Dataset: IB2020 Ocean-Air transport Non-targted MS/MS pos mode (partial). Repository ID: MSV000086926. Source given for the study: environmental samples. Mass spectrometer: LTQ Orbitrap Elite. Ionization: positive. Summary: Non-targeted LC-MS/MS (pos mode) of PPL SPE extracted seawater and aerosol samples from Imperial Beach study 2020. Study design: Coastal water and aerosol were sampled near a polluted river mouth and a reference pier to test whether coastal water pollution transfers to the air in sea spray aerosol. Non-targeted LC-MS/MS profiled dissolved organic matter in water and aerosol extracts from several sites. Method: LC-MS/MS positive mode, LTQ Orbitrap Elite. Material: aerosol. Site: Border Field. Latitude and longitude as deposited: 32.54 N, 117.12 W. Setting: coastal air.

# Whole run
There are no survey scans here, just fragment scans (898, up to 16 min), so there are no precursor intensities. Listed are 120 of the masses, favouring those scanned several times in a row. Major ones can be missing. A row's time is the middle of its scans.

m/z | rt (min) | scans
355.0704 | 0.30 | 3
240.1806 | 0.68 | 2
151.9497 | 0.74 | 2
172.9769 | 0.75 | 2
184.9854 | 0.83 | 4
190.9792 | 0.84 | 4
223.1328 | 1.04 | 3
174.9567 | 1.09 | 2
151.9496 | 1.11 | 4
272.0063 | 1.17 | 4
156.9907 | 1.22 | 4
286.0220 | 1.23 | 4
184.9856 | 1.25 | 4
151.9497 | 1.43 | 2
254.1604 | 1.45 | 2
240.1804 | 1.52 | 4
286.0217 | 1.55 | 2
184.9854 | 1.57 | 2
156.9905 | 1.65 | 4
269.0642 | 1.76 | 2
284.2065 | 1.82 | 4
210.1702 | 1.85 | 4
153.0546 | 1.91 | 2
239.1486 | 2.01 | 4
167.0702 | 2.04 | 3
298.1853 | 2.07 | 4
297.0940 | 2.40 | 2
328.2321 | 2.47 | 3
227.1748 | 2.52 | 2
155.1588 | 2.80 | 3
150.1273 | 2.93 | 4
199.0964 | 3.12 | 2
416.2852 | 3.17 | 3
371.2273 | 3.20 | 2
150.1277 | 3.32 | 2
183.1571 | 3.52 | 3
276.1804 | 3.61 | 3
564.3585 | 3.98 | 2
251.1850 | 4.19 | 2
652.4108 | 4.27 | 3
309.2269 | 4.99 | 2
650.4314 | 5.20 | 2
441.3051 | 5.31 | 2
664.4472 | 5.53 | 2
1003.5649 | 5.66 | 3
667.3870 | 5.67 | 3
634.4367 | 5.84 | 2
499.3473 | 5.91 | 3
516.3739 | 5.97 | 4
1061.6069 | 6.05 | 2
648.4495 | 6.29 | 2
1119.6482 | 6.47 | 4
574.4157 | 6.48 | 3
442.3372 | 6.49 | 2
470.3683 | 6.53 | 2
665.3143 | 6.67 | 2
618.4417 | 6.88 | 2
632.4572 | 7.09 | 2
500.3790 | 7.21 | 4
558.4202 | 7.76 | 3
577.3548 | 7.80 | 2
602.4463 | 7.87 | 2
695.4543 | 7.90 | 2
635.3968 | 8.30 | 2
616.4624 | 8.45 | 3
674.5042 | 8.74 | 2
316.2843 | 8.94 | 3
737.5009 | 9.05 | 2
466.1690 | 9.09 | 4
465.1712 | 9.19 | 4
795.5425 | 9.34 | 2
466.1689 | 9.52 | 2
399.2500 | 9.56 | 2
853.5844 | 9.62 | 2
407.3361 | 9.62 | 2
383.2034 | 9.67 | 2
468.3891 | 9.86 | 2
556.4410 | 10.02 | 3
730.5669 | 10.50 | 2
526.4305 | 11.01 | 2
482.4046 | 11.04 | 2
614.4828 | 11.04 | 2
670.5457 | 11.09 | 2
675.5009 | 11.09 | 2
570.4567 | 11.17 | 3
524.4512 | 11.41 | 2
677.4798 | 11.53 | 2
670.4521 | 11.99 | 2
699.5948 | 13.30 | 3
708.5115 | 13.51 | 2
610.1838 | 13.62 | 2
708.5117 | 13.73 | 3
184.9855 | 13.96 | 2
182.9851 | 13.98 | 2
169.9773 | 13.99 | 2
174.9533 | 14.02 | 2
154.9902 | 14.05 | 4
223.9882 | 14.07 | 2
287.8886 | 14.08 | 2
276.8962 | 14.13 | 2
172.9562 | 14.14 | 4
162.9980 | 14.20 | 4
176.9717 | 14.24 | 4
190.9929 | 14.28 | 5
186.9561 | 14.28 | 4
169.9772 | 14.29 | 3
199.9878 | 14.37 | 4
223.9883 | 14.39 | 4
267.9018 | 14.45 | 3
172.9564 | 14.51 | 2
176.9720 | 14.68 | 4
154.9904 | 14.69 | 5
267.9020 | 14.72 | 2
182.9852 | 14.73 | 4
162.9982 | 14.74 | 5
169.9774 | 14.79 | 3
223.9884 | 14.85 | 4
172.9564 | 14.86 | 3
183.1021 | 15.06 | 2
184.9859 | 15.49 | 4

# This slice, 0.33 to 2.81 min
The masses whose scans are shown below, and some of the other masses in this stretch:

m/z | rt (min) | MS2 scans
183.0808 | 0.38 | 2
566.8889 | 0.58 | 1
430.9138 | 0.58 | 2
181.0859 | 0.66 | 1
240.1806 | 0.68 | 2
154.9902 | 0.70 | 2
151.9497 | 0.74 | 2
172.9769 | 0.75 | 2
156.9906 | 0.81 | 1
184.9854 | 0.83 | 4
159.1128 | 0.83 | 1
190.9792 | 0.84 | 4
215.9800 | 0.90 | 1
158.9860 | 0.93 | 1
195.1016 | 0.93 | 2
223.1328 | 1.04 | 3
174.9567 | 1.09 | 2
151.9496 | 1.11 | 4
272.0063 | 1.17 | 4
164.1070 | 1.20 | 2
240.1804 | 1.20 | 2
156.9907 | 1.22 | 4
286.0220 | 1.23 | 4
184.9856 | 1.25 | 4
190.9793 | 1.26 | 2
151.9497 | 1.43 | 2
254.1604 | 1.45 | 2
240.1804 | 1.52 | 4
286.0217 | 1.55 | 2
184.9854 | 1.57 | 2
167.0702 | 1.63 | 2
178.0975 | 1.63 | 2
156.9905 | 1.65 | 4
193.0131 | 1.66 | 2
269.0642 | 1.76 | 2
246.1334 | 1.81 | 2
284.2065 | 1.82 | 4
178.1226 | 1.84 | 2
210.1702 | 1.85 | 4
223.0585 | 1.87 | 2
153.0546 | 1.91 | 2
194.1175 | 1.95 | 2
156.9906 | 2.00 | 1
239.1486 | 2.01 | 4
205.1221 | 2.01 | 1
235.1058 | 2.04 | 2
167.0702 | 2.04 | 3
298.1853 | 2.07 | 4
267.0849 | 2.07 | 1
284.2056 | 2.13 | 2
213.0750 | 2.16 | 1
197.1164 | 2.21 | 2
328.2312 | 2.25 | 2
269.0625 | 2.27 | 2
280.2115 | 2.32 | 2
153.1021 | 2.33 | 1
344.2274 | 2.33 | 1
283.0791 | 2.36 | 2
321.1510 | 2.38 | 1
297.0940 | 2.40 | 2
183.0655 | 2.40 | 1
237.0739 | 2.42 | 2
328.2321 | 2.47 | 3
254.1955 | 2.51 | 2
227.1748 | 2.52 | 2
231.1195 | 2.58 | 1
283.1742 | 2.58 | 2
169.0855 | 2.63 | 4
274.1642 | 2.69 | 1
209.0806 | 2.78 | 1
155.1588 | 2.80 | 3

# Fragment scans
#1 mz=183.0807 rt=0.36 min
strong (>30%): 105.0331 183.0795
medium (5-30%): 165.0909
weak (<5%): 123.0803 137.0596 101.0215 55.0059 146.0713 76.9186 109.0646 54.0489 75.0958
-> Likely Benzophenone, O=C(c1ccccc1)c1ccccc1 (C13H10O, [M+H]+). Confidence 0.85.
Chance of each structure for C13H10O [M+H]+: Benzophenone, O=C(c1ccccc1)c1ccccc1 0.85; none of these 0.15
Peak formulas, by exact mass: 105.0331: C7H5O+ benzoyl; 183.0795: C13H11O+ precursor

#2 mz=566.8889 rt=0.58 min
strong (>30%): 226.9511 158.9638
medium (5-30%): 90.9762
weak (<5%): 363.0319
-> Likely salt cluster ion. Confidence 0.80.

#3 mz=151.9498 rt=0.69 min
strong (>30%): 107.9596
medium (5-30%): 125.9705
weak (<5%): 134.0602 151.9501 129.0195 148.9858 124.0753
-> Likely inorganic or metal-containing ion. Confidence 0.80.

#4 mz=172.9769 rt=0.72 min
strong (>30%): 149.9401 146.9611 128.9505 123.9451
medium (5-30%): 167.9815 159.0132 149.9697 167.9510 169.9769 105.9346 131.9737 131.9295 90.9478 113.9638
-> Likely inorganic or metal-containing ion. Confidence 0.80.

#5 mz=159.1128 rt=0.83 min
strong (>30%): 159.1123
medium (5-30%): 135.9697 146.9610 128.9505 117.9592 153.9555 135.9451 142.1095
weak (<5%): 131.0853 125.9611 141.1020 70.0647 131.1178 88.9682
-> Best ion formula, uncertain: C7H15N2O2+. A better scan would help confirm this.

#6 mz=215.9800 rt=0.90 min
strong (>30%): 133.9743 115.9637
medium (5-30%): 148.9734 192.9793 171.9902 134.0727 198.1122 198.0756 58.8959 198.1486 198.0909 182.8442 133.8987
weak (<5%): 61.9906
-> Likely inorganic or metal-containing ion. Confidence 0.65.

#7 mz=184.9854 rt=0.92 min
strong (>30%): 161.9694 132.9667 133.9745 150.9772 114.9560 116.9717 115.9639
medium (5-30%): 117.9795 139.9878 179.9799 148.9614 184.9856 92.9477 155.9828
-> Likely inorganic or metal-containing ion. Confidence 0.80.

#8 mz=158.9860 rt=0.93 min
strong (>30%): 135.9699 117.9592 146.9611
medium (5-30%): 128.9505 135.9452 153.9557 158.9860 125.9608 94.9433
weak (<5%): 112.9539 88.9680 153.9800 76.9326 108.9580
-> Likely inorganic or metal-containing ion. Confidence 0.80.

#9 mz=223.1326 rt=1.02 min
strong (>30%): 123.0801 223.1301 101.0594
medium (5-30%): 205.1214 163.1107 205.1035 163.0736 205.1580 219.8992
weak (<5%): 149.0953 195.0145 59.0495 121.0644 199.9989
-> Precursor loses H2O to 205.1214. Ranked ion formulas (unconfirmed): C13H19O3+, score 0.94. Under C13H19O3+: assigned ions: 205.1214 C13H17O2+, 163.1107 C11H15O+, 149.0953 C10H13O+, 123.0801 C8H11O+, 101.0594 C5H9O2+. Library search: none.

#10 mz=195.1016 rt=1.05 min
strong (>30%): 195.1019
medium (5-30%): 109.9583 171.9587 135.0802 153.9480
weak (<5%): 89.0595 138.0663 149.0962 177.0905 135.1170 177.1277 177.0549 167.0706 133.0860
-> Best ion formula, uncertain: C11H15O3+.

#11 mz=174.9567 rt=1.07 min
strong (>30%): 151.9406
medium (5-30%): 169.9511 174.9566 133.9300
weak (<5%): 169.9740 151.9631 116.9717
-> Likely inorganic or metal-containing ion. Confidence 0.80.

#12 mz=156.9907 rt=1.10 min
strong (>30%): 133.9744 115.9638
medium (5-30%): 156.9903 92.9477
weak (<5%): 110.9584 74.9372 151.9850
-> Likely inorganic or metal-containing ion. Confidence 0.80.

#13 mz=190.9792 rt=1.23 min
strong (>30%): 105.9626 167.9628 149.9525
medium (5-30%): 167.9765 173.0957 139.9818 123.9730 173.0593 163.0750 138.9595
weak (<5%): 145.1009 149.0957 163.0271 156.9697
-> Likely inorganic or metal-containing ion. Confidence 0.80.

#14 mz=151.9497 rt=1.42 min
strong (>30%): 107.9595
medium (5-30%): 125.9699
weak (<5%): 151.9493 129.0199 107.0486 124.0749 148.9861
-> Likely inorganic or metal-containing ion. Confidence 0.80.

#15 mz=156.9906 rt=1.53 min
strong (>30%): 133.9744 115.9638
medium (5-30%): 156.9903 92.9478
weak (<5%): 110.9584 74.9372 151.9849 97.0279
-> Likely inorganic or metal-containing ion. Confidence 0.80.

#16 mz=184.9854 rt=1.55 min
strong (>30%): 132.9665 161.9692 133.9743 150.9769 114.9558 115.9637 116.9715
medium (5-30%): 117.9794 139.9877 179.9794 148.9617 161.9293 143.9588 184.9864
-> Likely inorganic or metal-containing ion. Confidence 0.80.

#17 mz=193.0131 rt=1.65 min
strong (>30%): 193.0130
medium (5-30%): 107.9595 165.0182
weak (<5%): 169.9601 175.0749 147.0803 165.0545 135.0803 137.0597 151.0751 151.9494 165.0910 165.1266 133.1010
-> Best ion formula, uncertain: C9H5O5+.

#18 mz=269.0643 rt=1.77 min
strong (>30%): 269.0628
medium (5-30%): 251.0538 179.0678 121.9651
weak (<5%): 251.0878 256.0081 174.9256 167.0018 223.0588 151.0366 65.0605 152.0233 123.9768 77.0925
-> Precursor loses H2O to 251.0538, CH2O2 to 223.0588. No formula scored well. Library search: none.

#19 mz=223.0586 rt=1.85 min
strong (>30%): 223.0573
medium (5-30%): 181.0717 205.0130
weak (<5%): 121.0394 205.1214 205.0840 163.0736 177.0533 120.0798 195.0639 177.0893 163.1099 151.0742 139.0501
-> Precursor loses CO to 195.0639, CH2O2 to 177.0533. No formula scored well. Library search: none.

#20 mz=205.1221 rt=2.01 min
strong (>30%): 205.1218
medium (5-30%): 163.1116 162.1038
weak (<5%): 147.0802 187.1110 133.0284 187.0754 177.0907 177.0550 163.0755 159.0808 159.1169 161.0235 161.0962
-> Ion formula C13H17O2+; adduct and structure open. Confidence 0.98.
Peak formulas, by exact mass: 133.0284: C8H5O2+ (loss of C5H12); 147.0802: C10H11O+ (loss of C3H6O); 159.0808: C11H11O+ (loss of C2H6O); 159.1169: C12H15+ (loss of CH2O2); 161.0962: C11H13O+ (loss of C2H4O); 162.1038: C11H14O+•; 163.0755: C10H11O2+ (loss of C3H6); 163.1116: C11H15O+ (loss of C2H2O); 177.0907: C11H13O2+ (loss of C2H4); 187.1110: C13H15O+ (loss of H2O); 205.1218: C13H17O2+ precursor

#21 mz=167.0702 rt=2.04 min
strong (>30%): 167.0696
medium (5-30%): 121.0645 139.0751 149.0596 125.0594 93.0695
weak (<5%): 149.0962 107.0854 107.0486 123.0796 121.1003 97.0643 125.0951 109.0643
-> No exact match. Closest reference: 3,4-dihydroxyphenylglycol, OCC(O)c1ccc(O)c(O)c1 ([M+H-H2O]+ 153.0546), shifted by +14.0157 (+CH2). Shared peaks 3, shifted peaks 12. Ion formula C9H11O3+. The scaffold is a hypothesis.
Peak formulas, by exact mass: 93.0695: C7H9+ (loss of C2H2O3); 97.0643: C6H9O+ (loss of C3H2O2); 107.0486: C7H7O+ (loss of C2H4O2); 109.0643: C7H9O+ (loss of C2H2O2); 121.0645: C8H9O+ (loss of CH2O2); 125.0594: C7H9O2+ (loss of C2H2O); 139.0751: C8H11O2+ (loss of CO); 149.0596: C9H9O2+ (loss of H2O); 167.0696: C9H11O3+ precursor

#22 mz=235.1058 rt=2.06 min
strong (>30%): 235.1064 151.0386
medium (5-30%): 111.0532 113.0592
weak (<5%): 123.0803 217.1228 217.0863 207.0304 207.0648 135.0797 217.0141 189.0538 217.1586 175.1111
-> Fragments with one fitting formula: 123.0803 C8H11O+, 113.0592 C6H9O2+. No formula scored well. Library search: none.

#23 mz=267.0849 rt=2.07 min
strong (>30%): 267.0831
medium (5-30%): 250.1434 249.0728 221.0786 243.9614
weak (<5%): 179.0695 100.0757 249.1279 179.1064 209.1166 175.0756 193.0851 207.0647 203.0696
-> Precursor loses CH2O2 to 221.0786, C2H4O2 to 207.0647, CH2O2 + H2O to 203.0696, C2H2O3 to 193.0851. Fragments with one fitting formula: 100.0757 C5H10NO+. No formula scored well. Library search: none.

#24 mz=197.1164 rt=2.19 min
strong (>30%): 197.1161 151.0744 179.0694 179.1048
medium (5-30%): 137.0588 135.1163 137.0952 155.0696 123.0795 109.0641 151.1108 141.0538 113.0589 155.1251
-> [M+H]+ of C11H16O3; a weak lead is Loliolide, CC1(C)CC(O)CC2(C)OC(=O)C=C12 or something close to it. Confidence 0.52.
Chance of each structure for C11H16O3 [M+H]+: Loliolide, CC1(C)CC(O)CC2(C)OC(=O)C=C12 0.24; none of these 0.76
Peak formulas, by exact mass: 109.0641: C7H9O+ (loss of C4H8O2); 113.0589: C6H9O2+ (loss of C5H8O); 123.0795: C8H11O+ (loss of C3H6O2); 135.1163: C10H15+ (loss of CH2O3); 137.0588: C8H9O2+ (loss of C3H8O); 137.0952: C9H13O+ (loss of C2H4O2); 141.0538: C7H9O3+ (loss of C4H8); 151.0744: C9H11O2+ (loss of C2H6O); 151.1108: C10H15O+ (loss of CH2O2); 155.0696: C8H11O3+ (loss of C3H6); 197.1161: C11H17O3+ precursor

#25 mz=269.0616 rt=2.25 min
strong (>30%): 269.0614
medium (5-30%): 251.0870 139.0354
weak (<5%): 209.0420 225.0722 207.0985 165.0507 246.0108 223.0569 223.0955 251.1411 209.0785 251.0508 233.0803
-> Precursor loses H2O to 251.0508, CO2 to 225.0722, CH2O2 to 223.0569. No formula scored well. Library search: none.

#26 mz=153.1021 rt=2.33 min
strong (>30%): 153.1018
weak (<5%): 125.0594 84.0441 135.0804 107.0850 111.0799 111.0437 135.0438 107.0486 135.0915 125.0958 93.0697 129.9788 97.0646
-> Ion formula C8H13N2O+; adduct and structure open.

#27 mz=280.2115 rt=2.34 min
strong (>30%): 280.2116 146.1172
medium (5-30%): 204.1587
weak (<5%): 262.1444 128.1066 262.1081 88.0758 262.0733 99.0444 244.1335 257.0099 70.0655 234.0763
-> Ion C13H30NO5+, likely [M+H]+ of C13H29NO5; structure open. Confidence 0.84.
Peak formulas, by exact mass: 88.0758: C4H10NO+; 128.1066: C7H14NO+; 146.1172: C7H16NO2+; 204.1587: C10H22NO3+ (loss of C3H8O2); 280.2116: C13H30NO5+ precursor

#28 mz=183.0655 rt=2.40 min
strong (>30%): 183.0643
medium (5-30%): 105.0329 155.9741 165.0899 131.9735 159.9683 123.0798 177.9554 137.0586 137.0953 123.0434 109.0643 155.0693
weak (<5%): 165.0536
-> Ion C9H11O4+, likely [M+H]+ of C9H10O4; structure open.

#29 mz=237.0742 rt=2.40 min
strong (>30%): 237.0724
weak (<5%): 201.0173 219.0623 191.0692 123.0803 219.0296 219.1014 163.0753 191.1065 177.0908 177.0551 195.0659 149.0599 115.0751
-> Ion C10H14NaO5+, likely [M+Na]+ of C10H14O5; structure open.

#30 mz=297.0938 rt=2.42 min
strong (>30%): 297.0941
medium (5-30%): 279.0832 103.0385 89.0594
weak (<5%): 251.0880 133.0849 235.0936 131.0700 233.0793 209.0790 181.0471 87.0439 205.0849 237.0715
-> Ion C12H18NaO7+, likely [M+Na]+ of C12H18O7; structure open. Confidence 0.84.
Peak formulas, by exact mass: 87.0439: C4H7O2+; 89.0594: C4H9O2+; 103.0385: C4H7O3+; 131.0700: C6H11O3+; 133.0849: C6H13O3+; 181.0471: C7H10NaO4+; 205.0849: C12H13O3+; 235.0936: C11H16NaO4+ (loss of CH2O3); 251.0880: C11H16NaO5+ (loss of CH2O2); 279.0832: C12H16NaO6+ (loss of H2O); 297.0941: C12H18NaO7+ precursor

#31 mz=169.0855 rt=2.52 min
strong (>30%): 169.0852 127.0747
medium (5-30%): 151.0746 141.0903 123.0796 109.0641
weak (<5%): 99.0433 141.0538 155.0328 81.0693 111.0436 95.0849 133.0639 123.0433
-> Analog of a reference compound (O=C1CCc2ccc(O)cc2O1); mass difference +4.0313, +H4. 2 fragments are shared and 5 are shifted. So [M+H]+ of C9H12O3. Treat the relationship as a lead only.
Peak formulas, by exact mass: 123.0433: C7H7O2+ (loss of C2H6O); 123.0796: C8H11O+ (loss of CH2O2); 127.0747: C7H11O2+ (loss of C2H2O); 141.0903: C8H13O2+ (loss of CO); 151.0746: C9H11O2+ (loss of H2O); 169.0852: C9H13O3+ precursor

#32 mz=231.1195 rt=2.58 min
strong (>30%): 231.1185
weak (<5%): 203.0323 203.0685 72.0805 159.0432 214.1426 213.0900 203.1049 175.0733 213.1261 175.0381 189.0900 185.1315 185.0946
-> Best ion formula, uncertain: C9H20NaO5+. This ion alone may not settle the call.

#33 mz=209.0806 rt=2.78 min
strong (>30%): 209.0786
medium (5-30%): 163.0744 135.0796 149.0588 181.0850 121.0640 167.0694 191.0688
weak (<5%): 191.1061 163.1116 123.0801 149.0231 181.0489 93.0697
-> Precursor loses CO to 181.0850, CH2O2 to 163.0744, C2H4O2 to 149.0588, C2H2O3 to 135.0796. Fragments with one fitting formula: 123.0801 C8H11O+, 93.0697 C7H9+. No formula scored well. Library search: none.

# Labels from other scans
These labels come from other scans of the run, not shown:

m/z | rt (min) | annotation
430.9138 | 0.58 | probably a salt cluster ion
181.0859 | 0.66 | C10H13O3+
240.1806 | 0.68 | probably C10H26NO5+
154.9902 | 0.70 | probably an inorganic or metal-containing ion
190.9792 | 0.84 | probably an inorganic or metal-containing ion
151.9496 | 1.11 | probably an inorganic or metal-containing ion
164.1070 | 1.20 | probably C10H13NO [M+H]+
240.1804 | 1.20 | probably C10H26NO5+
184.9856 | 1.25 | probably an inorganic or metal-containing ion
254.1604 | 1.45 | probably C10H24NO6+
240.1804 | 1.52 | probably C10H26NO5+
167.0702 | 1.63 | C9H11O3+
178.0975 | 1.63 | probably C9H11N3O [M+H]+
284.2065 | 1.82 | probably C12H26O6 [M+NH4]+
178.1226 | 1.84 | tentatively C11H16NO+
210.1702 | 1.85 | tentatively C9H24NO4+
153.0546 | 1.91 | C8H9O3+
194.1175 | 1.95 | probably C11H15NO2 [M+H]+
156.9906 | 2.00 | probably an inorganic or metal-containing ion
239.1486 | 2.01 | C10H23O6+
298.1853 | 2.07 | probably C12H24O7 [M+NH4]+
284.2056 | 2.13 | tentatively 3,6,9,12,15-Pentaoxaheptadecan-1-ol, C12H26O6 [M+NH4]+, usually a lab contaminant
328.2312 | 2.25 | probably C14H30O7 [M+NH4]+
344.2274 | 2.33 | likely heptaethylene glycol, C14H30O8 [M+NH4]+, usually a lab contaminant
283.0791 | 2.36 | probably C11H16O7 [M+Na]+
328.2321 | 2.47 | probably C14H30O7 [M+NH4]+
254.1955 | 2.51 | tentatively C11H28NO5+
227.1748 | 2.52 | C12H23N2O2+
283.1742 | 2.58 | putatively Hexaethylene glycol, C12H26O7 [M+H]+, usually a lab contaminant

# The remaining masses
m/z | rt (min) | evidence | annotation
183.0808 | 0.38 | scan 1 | likely Benzophenone, C13H10O [M+H]+, usually a lab contaminant
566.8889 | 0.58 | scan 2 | probably a salt cluster ion
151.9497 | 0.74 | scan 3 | probably an inorganic or metal-containing ion
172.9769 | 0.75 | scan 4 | probably an inorganic or metal-containing ion
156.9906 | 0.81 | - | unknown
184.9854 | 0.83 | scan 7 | probably an inorganic or metal-containing ion
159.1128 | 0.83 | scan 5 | tentatively C7H15N2O2+
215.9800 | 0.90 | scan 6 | probably an inorganic or metal-containing ion
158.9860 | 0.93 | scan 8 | probably an inorganic or metal-containing ion
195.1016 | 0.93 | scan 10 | tentatively C11H15O3+
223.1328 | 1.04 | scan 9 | unknown
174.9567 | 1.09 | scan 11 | probably an inorganic or metal-containing ion
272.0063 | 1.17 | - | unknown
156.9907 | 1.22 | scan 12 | probably an inorganic or metal-containing ion
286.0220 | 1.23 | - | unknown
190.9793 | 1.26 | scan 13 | probably an inorganic or metal-containing ion
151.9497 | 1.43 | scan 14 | probably an inorganic or metal-containing ion
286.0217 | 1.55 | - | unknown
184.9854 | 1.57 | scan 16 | probably an inorganic or metal-containing ion
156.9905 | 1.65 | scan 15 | probably an inorganic or metal-containing ion
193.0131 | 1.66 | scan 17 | tentatively C9H5O5+
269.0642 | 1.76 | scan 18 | unknown
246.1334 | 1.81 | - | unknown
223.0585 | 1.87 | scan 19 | unknown
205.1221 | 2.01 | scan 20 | C13H17O2+
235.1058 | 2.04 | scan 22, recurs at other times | unknown (perhaps background, or a peak's tail)
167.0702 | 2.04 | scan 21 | C9H11O3+
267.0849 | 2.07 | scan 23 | unknown
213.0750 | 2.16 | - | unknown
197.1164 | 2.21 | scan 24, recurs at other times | tentatively Loliolide or an isomer, C11H16O3 [M+H]+ (perhaps background, or a peak's tail)
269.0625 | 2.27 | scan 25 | unknown
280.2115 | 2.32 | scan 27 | probably C13H29NO5 [M+H]+
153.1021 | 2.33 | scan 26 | probably C8H13N2O+
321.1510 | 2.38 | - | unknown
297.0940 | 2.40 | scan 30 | probably C12H18O7 [M+Na]+
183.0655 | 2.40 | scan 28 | probably C9H10O4 [M+H]+
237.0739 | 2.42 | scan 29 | probably C10H14O5 [M+Na]+
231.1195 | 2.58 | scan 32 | tentatively C9H20NaO5+
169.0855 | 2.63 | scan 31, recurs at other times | probably C9H12O3 [M+H]+ (perhaps background, or a peak's tail)
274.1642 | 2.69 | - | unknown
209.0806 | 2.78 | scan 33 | unknown
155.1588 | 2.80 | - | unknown